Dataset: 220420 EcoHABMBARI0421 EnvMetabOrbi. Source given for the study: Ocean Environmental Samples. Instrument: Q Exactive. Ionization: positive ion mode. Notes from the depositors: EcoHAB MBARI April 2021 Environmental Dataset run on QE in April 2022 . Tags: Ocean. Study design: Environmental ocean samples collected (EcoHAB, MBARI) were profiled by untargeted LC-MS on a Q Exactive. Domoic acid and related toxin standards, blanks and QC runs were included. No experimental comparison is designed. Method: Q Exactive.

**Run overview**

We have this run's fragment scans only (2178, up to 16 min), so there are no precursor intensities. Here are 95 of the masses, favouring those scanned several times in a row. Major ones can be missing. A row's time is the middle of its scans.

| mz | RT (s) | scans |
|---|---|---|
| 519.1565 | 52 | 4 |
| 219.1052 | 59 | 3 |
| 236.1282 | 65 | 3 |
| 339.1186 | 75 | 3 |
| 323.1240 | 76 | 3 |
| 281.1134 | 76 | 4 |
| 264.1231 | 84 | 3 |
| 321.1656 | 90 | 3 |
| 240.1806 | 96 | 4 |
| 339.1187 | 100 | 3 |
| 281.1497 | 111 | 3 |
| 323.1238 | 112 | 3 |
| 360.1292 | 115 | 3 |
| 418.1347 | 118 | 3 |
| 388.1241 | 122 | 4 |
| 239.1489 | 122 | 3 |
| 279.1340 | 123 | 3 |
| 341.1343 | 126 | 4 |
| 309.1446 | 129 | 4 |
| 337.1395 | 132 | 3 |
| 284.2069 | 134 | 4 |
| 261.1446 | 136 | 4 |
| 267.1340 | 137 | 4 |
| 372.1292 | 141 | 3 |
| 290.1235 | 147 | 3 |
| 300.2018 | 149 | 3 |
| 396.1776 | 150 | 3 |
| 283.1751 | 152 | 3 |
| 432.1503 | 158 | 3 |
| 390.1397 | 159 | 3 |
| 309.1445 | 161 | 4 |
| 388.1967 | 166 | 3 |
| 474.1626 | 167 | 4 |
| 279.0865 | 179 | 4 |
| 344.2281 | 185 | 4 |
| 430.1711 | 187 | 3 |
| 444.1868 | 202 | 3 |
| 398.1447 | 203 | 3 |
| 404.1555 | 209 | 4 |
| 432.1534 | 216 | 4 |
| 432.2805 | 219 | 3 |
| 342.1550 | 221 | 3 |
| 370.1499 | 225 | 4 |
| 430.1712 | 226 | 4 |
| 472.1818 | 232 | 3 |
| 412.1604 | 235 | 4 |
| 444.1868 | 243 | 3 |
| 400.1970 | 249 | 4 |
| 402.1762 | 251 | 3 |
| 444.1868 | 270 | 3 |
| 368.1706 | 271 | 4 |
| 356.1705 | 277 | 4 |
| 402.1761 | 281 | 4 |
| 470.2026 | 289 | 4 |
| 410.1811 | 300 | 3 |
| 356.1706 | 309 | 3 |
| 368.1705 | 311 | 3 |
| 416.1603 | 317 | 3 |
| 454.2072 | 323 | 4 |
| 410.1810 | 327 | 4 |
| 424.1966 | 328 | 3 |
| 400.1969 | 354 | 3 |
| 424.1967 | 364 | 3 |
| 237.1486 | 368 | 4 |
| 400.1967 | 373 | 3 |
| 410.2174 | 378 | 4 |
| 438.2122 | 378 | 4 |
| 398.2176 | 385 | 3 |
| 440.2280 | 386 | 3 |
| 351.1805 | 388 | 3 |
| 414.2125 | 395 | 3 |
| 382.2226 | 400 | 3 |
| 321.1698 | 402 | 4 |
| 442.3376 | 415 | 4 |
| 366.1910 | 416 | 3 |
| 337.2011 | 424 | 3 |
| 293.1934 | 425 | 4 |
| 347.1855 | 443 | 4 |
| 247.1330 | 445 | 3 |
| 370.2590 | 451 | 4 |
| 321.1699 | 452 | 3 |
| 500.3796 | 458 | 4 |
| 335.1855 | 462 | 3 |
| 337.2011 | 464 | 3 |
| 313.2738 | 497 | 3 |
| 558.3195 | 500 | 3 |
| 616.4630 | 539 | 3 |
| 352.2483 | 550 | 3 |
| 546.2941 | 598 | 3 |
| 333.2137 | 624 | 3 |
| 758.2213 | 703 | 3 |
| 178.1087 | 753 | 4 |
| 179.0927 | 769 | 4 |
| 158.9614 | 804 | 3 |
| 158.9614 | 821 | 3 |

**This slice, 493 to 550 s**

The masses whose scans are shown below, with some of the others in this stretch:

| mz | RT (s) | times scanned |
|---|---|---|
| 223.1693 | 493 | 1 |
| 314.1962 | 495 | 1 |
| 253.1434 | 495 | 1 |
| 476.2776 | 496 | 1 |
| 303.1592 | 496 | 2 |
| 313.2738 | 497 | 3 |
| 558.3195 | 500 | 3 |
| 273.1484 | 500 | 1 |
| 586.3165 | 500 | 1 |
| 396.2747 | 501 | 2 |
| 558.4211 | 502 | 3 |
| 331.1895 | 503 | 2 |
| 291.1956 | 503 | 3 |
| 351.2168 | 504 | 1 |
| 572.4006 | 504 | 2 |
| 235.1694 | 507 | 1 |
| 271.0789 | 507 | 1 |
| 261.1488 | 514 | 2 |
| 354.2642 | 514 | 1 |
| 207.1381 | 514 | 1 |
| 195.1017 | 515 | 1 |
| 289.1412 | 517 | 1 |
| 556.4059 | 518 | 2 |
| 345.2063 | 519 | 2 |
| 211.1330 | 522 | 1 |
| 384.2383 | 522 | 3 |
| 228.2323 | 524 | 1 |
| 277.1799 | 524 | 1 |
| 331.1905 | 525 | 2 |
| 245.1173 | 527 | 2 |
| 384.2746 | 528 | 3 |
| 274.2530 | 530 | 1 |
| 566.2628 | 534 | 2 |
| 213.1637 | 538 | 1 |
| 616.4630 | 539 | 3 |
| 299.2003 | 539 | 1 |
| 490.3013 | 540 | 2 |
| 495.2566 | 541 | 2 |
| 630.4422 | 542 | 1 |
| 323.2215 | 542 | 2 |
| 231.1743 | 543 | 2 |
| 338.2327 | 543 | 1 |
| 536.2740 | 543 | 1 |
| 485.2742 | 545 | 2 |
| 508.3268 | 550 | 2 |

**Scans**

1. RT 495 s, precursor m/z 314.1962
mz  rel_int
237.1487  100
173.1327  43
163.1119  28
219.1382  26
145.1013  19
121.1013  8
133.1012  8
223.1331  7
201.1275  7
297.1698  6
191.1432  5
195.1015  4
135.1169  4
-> Ion formula C16H28NO5+; adduct and structure open.
Peak formulas, by exact mass:
- 297.1698: C16H25O5+ (NH3 lost)
- 237.1487: C14H21O3+ (C2H7NO2 lost)
- 223.1331: C13H19O3+ (C3H9NO2 lost)
- 219.1382: C14H19O2+
- 201.1275: C14H17O+
- 195.1015: C11H15O3+
- 191.1432: C13H19O+
- 173.1327: C13H17+
- 163.1119: C11H15O+
- 145.1013: C11H13+
- 135.1169: C10H15+
- 133.1012: C10H13+
- 121.1013: C9H13+

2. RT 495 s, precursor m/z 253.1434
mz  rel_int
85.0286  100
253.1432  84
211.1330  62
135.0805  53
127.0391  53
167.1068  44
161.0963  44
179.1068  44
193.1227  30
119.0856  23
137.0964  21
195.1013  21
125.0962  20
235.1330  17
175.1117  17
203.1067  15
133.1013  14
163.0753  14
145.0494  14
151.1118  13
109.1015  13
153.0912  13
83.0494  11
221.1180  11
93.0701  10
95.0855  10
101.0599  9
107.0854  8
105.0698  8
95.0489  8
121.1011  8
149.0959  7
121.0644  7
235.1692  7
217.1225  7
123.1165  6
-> Formula C14H20O4 ([M+H]+), rings plus double bonds: 5. No structure assigned.
Peak formulas, by exact mass:
- 253.1432: precursor
- 235.1330: C14H19O3+ (H2O lost)
- 221.1180: C13H17O3+ (CH4O lost)
- 217.1225: C14H17O2+ (2 H2O lost)
- 211.1330: C12H19O3+ (C2H2O lost)
- 203.1067: C13H15O2+
- 195.1013: C11H15O3+ (C3H6O lost)
- 193.1227: C12H17O2+ (C2H4O2 lost)
- 179.1068: C11H15O2+ (C3H6O2 lost)
- 175.1117: C12H15O+ (C2H6O3 lost)
- 167.1068: C10H15O2+ (C4H6O2 lost)
- 163.0753: C10H11O2+ (C4H10O2 lost)
- 161.0963: C11H13O+ (C3H8O3 lost)
- 153.0912: C9H13O2+
- 151.1118: C10H15O+
- 149.0959: C10H13O+
- 145.0494: C6H9O4+
- 137.0964: C9H13O+
- 135.0805: C9H11O+
- 133.1013: C10H13+
- 127.0391: C6H7O3+
- 125.0962: C8H13O+
- 123.1165: C9H15+
- 121.1011: C9H13+
- 121.0644: C8H9O+
- 119.0856: C9H11+
- 109.1015: C8H13+
- 107.0854: C8H11+
- 105.0698: C8H9+
- 101.0599: C5H9O2+
- 95.0855: C7H11+
- 95.0489: C6H7O+
- 93.0701: C7H9+
- 85.0286: C4H5O2+
- 83.0494: C5H7O+

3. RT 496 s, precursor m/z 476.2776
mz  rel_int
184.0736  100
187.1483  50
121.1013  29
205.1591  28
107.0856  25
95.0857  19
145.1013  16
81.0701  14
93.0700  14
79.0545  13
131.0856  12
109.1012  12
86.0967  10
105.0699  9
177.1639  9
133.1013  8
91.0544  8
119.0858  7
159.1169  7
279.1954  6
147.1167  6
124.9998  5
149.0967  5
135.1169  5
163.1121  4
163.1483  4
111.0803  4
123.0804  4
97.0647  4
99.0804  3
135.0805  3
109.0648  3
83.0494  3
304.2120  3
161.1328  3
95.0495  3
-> Likely formula C23H42NO7P ([M+H]+, ion C23H43NO7P+). Class: Glycerophospholipids.
Peak formulas, by exact mass:
- 279.1954: C17H27O3+
- 205.1591: C14H21O+
- 187.1483: C14H19+
- 184.0736: C5H15NO4P+
- 177.1639: C13H21+
- 163.1121: C11H15O+
- 159.1169: C12H15+
- 149.0967: C10H13O+
- 147.1167: C11H15+
- 145.1013: C11H13+
- 135.1169: C10H15+
- 133.1013: C10H13+
- 131.0856: C10H11+
- 124.9998: C2H6O4P+
- 121.1013: C9H13+
- 119.0858: C9H11+
- 109.1012: C8H13+
- 107.0856: C8H11+
- 105.0699: C8H9+
- 95.0857: C7H11+
- 93.0700: C7H9+
- 91.0544: C7H7+
- 86.0967: C5H12N+
- 81.0701: C6H9+
- 79.0545: C6H7+

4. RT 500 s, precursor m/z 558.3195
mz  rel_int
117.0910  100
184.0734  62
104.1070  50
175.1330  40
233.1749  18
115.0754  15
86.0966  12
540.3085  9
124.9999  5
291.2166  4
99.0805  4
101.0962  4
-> Tentatively the lipid LPC 20:5;O (C28H48NO8P, [M+H]+).
Peak formulas, by exact mass:
- 540.3085: C28H47NO7P+ (H2O lost)
- 291.2166: C15H31O5+
- 233.1749: C12H25O4+
- 184.0734: C5H15NO4P+
- 175.1330: C9H19O3+
- 124.9999: C2H6O4P+
- 117.0910: C6H13O2+
- 115.0754: C6H11O2+
- 104.1070: C5H14NO+
- 101.0962: C6H13O+
- 99.0805: C6H11O+
- 86.0966: C5H12N+

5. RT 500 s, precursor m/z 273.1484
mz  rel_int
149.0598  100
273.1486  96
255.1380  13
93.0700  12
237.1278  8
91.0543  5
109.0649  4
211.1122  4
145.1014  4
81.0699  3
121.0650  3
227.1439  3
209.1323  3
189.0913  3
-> Ion formula C17H21O3+; adduct and structure open.
Peak formulas, by exact mass:
- 273.1486: precursor
- 255.1380: C17H19O2+ (H2O lost)
- 237.1278: C17H17O+ (2 H2O lost)
- 149.0598: C9H9O2+
- 109.0649: C7H9O+
- 93.0700: C7H9+
- 91.0543: C7H7+

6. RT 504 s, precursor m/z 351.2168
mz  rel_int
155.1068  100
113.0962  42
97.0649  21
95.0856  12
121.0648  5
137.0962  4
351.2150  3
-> Ion formula C20H31O5+; adduct and structure open.
Peak formulas, by exact mass:
- 351.2150: precursor
- 155.1068: C9H15O2+
- 121.0648: C8H9O+
- 113.0962: C7H13O+
- 97.0649: C6H9O+
- 95.0856: C7H11+

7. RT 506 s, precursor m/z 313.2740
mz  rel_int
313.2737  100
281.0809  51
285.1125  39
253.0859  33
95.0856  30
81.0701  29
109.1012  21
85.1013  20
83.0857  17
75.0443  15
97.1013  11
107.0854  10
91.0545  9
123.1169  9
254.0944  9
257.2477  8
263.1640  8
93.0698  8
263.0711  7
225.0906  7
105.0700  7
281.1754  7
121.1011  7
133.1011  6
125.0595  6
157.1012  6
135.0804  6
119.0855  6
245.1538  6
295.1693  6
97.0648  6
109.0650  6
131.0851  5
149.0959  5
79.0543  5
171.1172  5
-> Tentative composition C19H37O3+.
Peak formulas, by exact mass:
- 313.2737: precursor
- 257.2477: C16H33O2+ (C3H4O lost)
- 149.0959: C10H13O+
- 135.0804: C9H11O+
- 133.1011: C10H13+
- 131.0851: C10H11+
- 125.0595: C7H9O2+
- 123.1169: C9H15+
- 121.1011: C9H13+
- 119.0855: C9H11+
- 109.1012: C8H13+
- 109.0650: C7H9O+
- 107.0854: C8H11+
- 105.0700: C8H9+
- 97.1013: C7H13+
- 97.0648: C6H9O+
- 95.0856: C7H11+
- 93.0698: C7H9+
- 91.0545: C7H7+
- 85.1013: C6H13+
- 83.0857: C6H11+
- 81.0701: C6H9+
- 79.0543: C6H7+
- 75.0443: C3H7O2+

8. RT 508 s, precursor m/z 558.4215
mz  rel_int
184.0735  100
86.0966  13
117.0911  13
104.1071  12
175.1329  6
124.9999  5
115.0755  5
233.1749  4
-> By mass alone: 117.0911 C6H13O2+, 104.1071 C5H14NO+, 86.0966 C5H12N+. No formula scored well. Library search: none.

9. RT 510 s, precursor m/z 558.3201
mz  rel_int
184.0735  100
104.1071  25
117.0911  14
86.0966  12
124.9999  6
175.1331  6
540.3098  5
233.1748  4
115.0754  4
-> Tentatively the lipid LPC 20:5;O (C28H48NO8P, [M+H]+).
Peak formulas, by exact mass:
- 540.3098: C28H47NO7P+ (H2O lost)
- 233.1748: C12H25O4+
- 184.0735: C5H15NO4P+
- 175.1331: C9H19O3+
- 124.9999: C2H6O4P+
- 117.0911: C6H13O2+
- 104.1071: C5H14NO+
- 86.0966: C5H12N+

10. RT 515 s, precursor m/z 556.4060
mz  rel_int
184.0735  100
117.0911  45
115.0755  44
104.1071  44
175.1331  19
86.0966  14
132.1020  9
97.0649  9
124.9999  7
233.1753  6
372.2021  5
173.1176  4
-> By mass alone: 132.1020 C6H14NO2+, 117.0911 C6H13O2+, 115.0755 C6H11O2+, 104.1071 C5H14NO+, 97.0649 C6H9O+, 86.0966 C5H12N+. No formula scored well. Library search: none.

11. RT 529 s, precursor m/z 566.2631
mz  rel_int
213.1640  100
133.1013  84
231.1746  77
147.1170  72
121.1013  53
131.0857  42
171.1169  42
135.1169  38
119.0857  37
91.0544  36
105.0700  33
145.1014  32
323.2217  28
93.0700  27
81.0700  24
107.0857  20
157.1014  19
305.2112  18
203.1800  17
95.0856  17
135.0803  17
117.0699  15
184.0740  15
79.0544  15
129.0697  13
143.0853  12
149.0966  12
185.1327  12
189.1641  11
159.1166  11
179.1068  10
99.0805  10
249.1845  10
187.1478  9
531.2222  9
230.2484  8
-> Tentatively the lipid SQMG 16:4 (C25H40O11S, [M+NH4]+).
Peak formulas, by exact mass:
- 323.2217: C19H31O4+
- 305.2112: C19H29O3+
- 249.1845: C16H25O2+
- 231.1746: C16H23O+
- 230.2484: C14H32NO+
- 213.1640: C16H21+
- 203.1800: C15H23+
- 189.1641: C14H21+
- 187.1478: C14H19+
- 185.1327: C14H17+
- 179.1068: C11H15O2+
- 171.1169: C13H15+
- 159.1166: C12H15+
- 157.1014: C12H13+
- 149.0966: C10H13O+
- 147.1170: C11H15+
- 145.1014: C11H13+
- 143.0853: C11H11+
- 135.1169: C10H15+
- 135.0803: C9H11O+
- 133.1013: C10H13+
- 131.0857: C10H11+
- 129.0697: C10H9+
- 121.1013: C9H13+
- 119.0857: C9H11+
- 117.0699: C9H9+
- 107.0857: C8H11+
- 105.0700: C8H9+
- 99.0805: C6H11O+
- 95.0856: C7H11+
- 93.0700: C7H9+
- 91.0544: C7H7+
- 81.0700: C6H9+
- 79.0544: C6H7+

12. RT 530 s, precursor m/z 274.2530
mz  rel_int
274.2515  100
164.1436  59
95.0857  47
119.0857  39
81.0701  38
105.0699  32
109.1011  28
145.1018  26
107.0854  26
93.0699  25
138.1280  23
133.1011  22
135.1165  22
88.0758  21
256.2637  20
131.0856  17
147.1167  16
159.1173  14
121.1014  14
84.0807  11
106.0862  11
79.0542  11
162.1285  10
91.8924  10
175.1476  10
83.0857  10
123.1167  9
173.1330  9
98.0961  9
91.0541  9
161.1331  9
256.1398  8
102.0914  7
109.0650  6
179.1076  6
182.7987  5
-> Likely formula C19H31N ([M+H]+, ion C19H32N+).
Peak formulas, by exact mass:
- 274.2515: precursor
- 175.1476: C13H19+ (C6H13N lost)
- 173.1330: C13H17+
- 164.1436: C11H18N+
- 162.1285: C11H16N+
- 161.1331: C12H17+
- 159.1173: C12H15+
- 147.1167: C11H15+
- 145.1018: C11H13+
- 138.1280: C9H16N+
- 135.1165: C10H15+
- 133.1011: C10H13+
- 131.0856: C10H11+
- 123.1167: C9H15+
- 121.1014: C9H13+
- 119.0857: C9H11+
- 109.1011: C8H13+
- 107.0854: C8H11+
- 105.0699: C8H9+
- 98.0961: C6H12N+
- 95.0857: C7H11+
- 93.0699: C7H9+
- 91.0541: C7H7+
- 84.0807: C5H10N+
- 83.0857: C6H11+
- 81.0701: C6H9+
- 79.0542: C6H7+

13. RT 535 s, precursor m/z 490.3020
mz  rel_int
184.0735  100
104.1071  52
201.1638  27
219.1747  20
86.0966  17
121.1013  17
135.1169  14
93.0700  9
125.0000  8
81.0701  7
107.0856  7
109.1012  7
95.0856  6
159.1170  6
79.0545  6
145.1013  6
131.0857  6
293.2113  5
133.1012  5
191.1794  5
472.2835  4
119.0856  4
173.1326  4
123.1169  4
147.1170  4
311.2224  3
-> By mass alone: 159.1170 C12H15+, 145.1013 C11H13+, 135.1169 C10H15+, 131.0857 C10H11+, 121.1013 C9H13+, 109.1012 C8H13+, 107.0856 C8H11+, 104.1071 C5H14NO+, 95.0856 C7H11+, 93.0700 C7H9+, 86.0966 C5H12N+, 81.0701 C6H9+, 79.0545 C6H7+. No formula scored well. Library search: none.

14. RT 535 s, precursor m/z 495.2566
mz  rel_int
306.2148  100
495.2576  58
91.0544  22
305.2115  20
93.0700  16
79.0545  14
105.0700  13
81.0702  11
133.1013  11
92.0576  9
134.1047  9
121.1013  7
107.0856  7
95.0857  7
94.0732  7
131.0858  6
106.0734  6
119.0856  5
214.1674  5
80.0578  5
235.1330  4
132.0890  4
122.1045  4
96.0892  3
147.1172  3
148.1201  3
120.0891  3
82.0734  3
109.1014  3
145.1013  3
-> Tentative composition C24H40NaO9+. Another ion of the same compound would help confirm this.
Peak formulas, by exact mass:
- 495.2576: precursor
- 305.2115: C19H29O3+
- 235.1330: C14H19O3+
- 133.1013: C10H13+
- 131.0858: C10H11+
- 121.1013: C9H13+
- 119.0856: C9H11+
- 107.0856: C8H11+
- 105.0700: C8H9+
- 95.0857: C7H11+
- 93.0700: C7H9+
- 91.0544: C7H7+
- 81.0702: C6H9+
- 79.0545: C6H7+

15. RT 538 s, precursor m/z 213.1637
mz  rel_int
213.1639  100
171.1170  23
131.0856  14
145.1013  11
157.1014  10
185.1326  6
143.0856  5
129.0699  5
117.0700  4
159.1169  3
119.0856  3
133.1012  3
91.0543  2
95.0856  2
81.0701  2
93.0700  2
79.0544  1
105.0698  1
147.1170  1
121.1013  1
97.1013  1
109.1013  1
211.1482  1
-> Ion formula C16H21+; adduct and structure open.
Peak formulas, by exact mass:
- 213.1639: precursor
- 185.1326: C14H17+ (C2H4 lost)
- 171.1170: C13H15+ (C3H6 lost)
- 159.1169: C12H15+ (C4H6 lost)
- 157.1014: C12H13+ (C4H8 lost)
- 147.1170: C11H15+ (C5H6 lost)
- 145.1013: C11H13+ (C5H8 lost)
- 143.0856: C11H11+ (C5H10 lost)
- 133.1012: C10H13+ (C6H8 lost)
- 131.0856: C10H11+ (C6H10 lost)
- 129.0699: C10H9+ (C6H12 lost)
- 121.1013: C9H13+ (C7H8 lost)
- 119.0856: C9H11+ (C7H10 lost)
- 117.0700: C9H9+ (C7H12 lost)
- 105.0698: C8H9+
- 95.0856: C7H11+
- 93.0700: C7H9+
- 91.0543: C7H7+
- 81.0701: C6H9+
- 79.0544: C6H7+

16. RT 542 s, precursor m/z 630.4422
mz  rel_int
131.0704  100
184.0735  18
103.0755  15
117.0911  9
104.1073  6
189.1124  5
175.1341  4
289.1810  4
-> Likely formula C30H60O12 ([M+NH4]+, ion C30H64NO12+).
Possible structures for C30H60O12 [M+NH4]+ (probability):
- CC(O)COC(C)COC(C)COC(C)COC(C)COC(C)COC(C)COC(C)COC(C)COC(C)C(=O)O (in silico), p=9%
- CC(O)COC(C)COC(C)COC(C)COC(C)COC(C)COC(C)COC(C)COC(C)COCCC(=O)O, p=6%
- not listed, p=85%
Peak formulas, by exact mass:
- 189.1124: C9H17O4+
- 131.0704: C6H11O3+
- 117.0911: C6H13O2+
- 103.0755: C5H11O2+

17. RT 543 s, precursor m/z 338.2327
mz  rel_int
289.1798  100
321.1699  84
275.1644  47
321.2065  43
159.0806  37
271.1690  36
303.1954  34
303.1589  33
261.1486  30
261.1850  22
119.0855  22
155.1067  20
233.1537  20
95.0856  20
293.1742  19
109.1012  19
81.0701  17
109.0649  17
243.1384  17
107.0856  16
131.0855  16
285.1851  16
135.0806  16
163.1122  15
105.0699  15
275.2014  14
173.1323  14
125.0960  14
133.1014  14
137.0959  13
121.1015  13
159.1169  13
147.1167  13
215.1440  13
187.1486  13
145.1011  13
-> Likely formula C19H28O4 ([M+NH4]+, ion C19H32NO4+).
Peak formulas, by exact mass:
- 321.2065: C19H29O4+ (NH3 lost)
- 303.1954: C19H27O3+ (H2O + NH3 lost)
- 293.1742: C17H25O4+ (C2H7N lost)
- 289.1798: C18H25O3+
- 285.1851: C19H25O2+ (2 H2O + NH3 lost)
- 275.2014: C18H27O2+ (CH5NO2 lost)
- 275.1644: C17H23O3+
- 271.1690: C18H23O2+
- 261.1850: C17H25O2+ (C2H7NO2 lost)
- 261.1486: C16H21O3+
- 243.1384: C16H19O2+
- 233.1537: C15H21O2+
- 187.1486: C14H19+
- 173.1323: C13H17+
- 163.1122: C11H15O+
- 159.1169: C12H15+
- 159.0806: C11H11O+
- 155.1067: C9H15O2+
- 147.1167: C11H15+
- 145.1011: C11H13+
- 137.0959: C9H13O+
- 135.0806: C9H11O+
- 133.1014: C10H13+
- 131.0855: C10H11+
- 125.0960: C8H13O+
- 121.1015: C9H13+
- 119.0855: C9H11+
- 109.1012: C8H13+
- 109.0649: C7H9O+
- 107.0856: C8H11+
- 105.0699: C8H9+
- 95.0856: C7H11+
- 81.0701: C6H9+

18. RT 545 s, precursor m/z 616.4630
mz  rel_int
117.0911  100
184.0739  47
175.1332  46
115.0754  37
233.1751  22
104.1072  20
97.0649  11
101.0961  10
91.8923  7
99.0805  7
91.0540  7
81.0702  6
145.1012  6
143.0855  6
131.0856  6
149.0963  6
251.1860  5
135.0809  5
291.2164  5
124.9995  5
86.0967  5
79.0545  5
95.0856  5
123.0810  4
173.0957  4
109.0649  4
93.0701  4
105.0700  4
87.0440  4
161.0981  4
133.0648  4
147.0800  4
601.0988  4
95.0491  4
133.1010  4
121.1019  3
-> By mass alone: 149.0963 C10H13O+, 145.1012 C11H13+, 143.0855 C11H11+, 135.0809 C9H11O+, 131.0856 C10H11+, 117.0911 C6H13O2+, 115.0754 C6H11O2+, 104.1072 C5H14NO+, 101.0961 C6H13O+, 99.0805 C6H11O+, 97.0649 C6H9O+, 91.0540 C7H7+, 81.0702 C6H9+. No formula scored well. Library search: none.

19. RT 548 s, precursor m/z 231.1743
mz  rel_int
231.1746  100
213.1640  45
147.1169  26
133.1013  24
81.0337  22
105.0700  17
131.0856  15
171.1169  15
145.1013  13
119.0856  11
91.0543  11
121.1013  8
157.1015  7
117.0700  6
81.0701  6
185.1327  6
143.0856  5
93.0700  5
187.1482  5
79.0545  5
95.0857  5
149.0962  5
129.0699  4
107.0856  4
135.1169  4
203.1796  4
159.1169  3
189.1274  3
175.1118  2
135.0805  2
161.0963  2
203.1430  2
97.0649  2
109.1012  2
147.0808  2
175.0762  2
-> Ion formula C16H23O+; adduct and structure open.
Peak formulas, by exact mass:
- 231.1746: precursor
- 213.1640: C16H21+ (H2O lost)
- 203.1796: C15H23+ (CO lost)
- 203.1430: C14H19O+ (C2H4 lost)
- 189.1274: C13H17O+ (C3H6 lost)
- 187.1482: C14H19+ (C2H4O lost)
- 185.1327: C14H17+ (C2H6O lost)
- 175.1118: C12H15O+ (C4H8 lost)
- 171.1169: C13H15+ (C3H8O lost)
- 161.0963: C11H13O+ (C5H10 lost)
- 159.1169: C12H15+ (C4H8O lost)
- 157.1015: C12H13+ (C4H10O lost)
- 149.0962: C10H13O+ (C6H10 lost)
- 147.1169: C11H15+ (C5H8O lost)
- 147.0808: C10H11O+ (C6H12 lost)
- 145.1013: C11H13+ (C5H10O lost)
- 143.0856: C11H11+ (C5H12O lost)
- 135.1169: C10H15+ (C6H8O lost)
- 135.0805: C9H11O+ (C7H12 lost)
- 133.1013: C10H13+ (C6H10O lost)
- 131.0856: C10H11+
- 129.0699: C10H9+
- 121.1013: C9H13+
- 119.0856: C9H11+
- 117.0700: C9H9+
- 109.1012: C8H13+
- 107.0856: C8H11+
- 105.0700: C8H9+
- 97.0649: C6H9O+
- 95.0857: C7H11+
- 93.0700: C7H9+
- 91.0543: C7H7+
- 81.0701: C6H9+
- 81.0337: C5H5O+
- 79.0545: C6H7+

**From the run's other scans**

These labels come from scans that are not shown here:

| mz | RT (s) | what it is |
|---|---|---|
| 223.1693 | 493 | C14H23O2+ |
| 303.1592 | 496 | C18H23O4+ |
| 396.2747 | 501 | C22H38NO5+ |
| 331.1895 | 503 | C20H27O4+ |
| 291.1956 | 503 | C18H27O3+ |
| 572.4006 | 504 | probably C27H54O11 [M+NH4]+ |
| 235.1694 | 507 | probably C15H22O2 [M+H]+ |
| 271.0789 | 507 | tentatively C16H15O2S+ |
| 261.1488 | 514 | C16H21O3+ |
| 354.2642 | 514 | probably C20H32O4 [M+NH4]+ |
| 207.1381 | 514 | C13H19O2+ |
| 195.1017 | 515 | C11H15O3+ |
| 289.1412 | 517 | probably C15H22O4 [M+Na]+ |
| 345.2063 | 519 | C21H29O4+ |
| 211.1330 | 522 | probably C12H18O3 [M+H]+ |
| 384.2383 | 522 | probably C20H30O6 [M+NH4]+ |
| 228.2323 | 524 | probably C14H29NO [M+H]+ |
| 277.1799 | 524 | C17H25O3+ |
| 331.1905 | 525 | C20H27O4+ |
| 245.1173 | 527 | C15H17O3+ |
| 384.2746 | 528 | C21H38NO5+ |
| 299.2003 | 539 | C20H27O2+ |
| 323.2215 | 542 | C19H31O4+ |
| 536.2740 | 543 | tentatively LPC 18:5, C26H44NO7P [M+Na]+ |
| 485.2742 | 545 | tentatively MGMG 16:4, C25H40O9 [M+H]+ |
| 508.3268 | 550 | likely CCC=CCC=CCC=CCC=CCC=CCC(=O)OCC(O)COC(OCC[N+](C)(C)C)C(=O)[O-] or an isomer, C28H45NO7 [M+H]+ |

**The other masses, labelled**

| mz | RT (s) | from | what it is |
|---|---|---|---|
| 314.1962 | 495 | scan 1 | C16H28NO5+ |
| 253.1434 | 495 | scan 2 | probably C14H20O4 [M+H]+ |
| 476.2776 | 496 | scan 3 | probably C23H42NO7P [M+H]+ |
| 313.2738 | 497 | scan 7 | tentatively C19H37O3+ |
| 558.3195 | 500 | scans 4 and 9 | tentatively LPC 20:5;O, C28H48NO8P [M+H]+ |
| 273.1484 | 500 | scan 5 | C17H21O3+ |
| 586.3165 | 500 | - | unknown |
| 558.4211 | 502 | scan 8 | unknown |
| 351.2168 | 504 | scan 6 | C20H31O5+ |
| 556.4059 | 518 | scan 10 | unknown |
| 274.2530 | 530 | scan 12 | probably C19H31N [M+H]+ |
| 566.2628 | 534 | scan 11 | tentatively SQMG 16:4, C25H40O11S [M+NH4]+ |
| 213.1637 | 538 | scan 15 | C16H21+ |
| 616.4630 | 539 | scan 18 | unknown |
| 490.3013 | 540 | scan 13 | unknown |
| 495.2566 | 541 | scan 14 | tentatively C24H40NaO9+ |
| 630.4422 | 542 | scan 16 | probably C30H60O12 [M+NH4]+ |
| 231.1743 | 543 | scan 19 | C16H23O+ |
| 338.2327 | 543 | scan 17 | probably C19H28O4 [M+NH4]+ |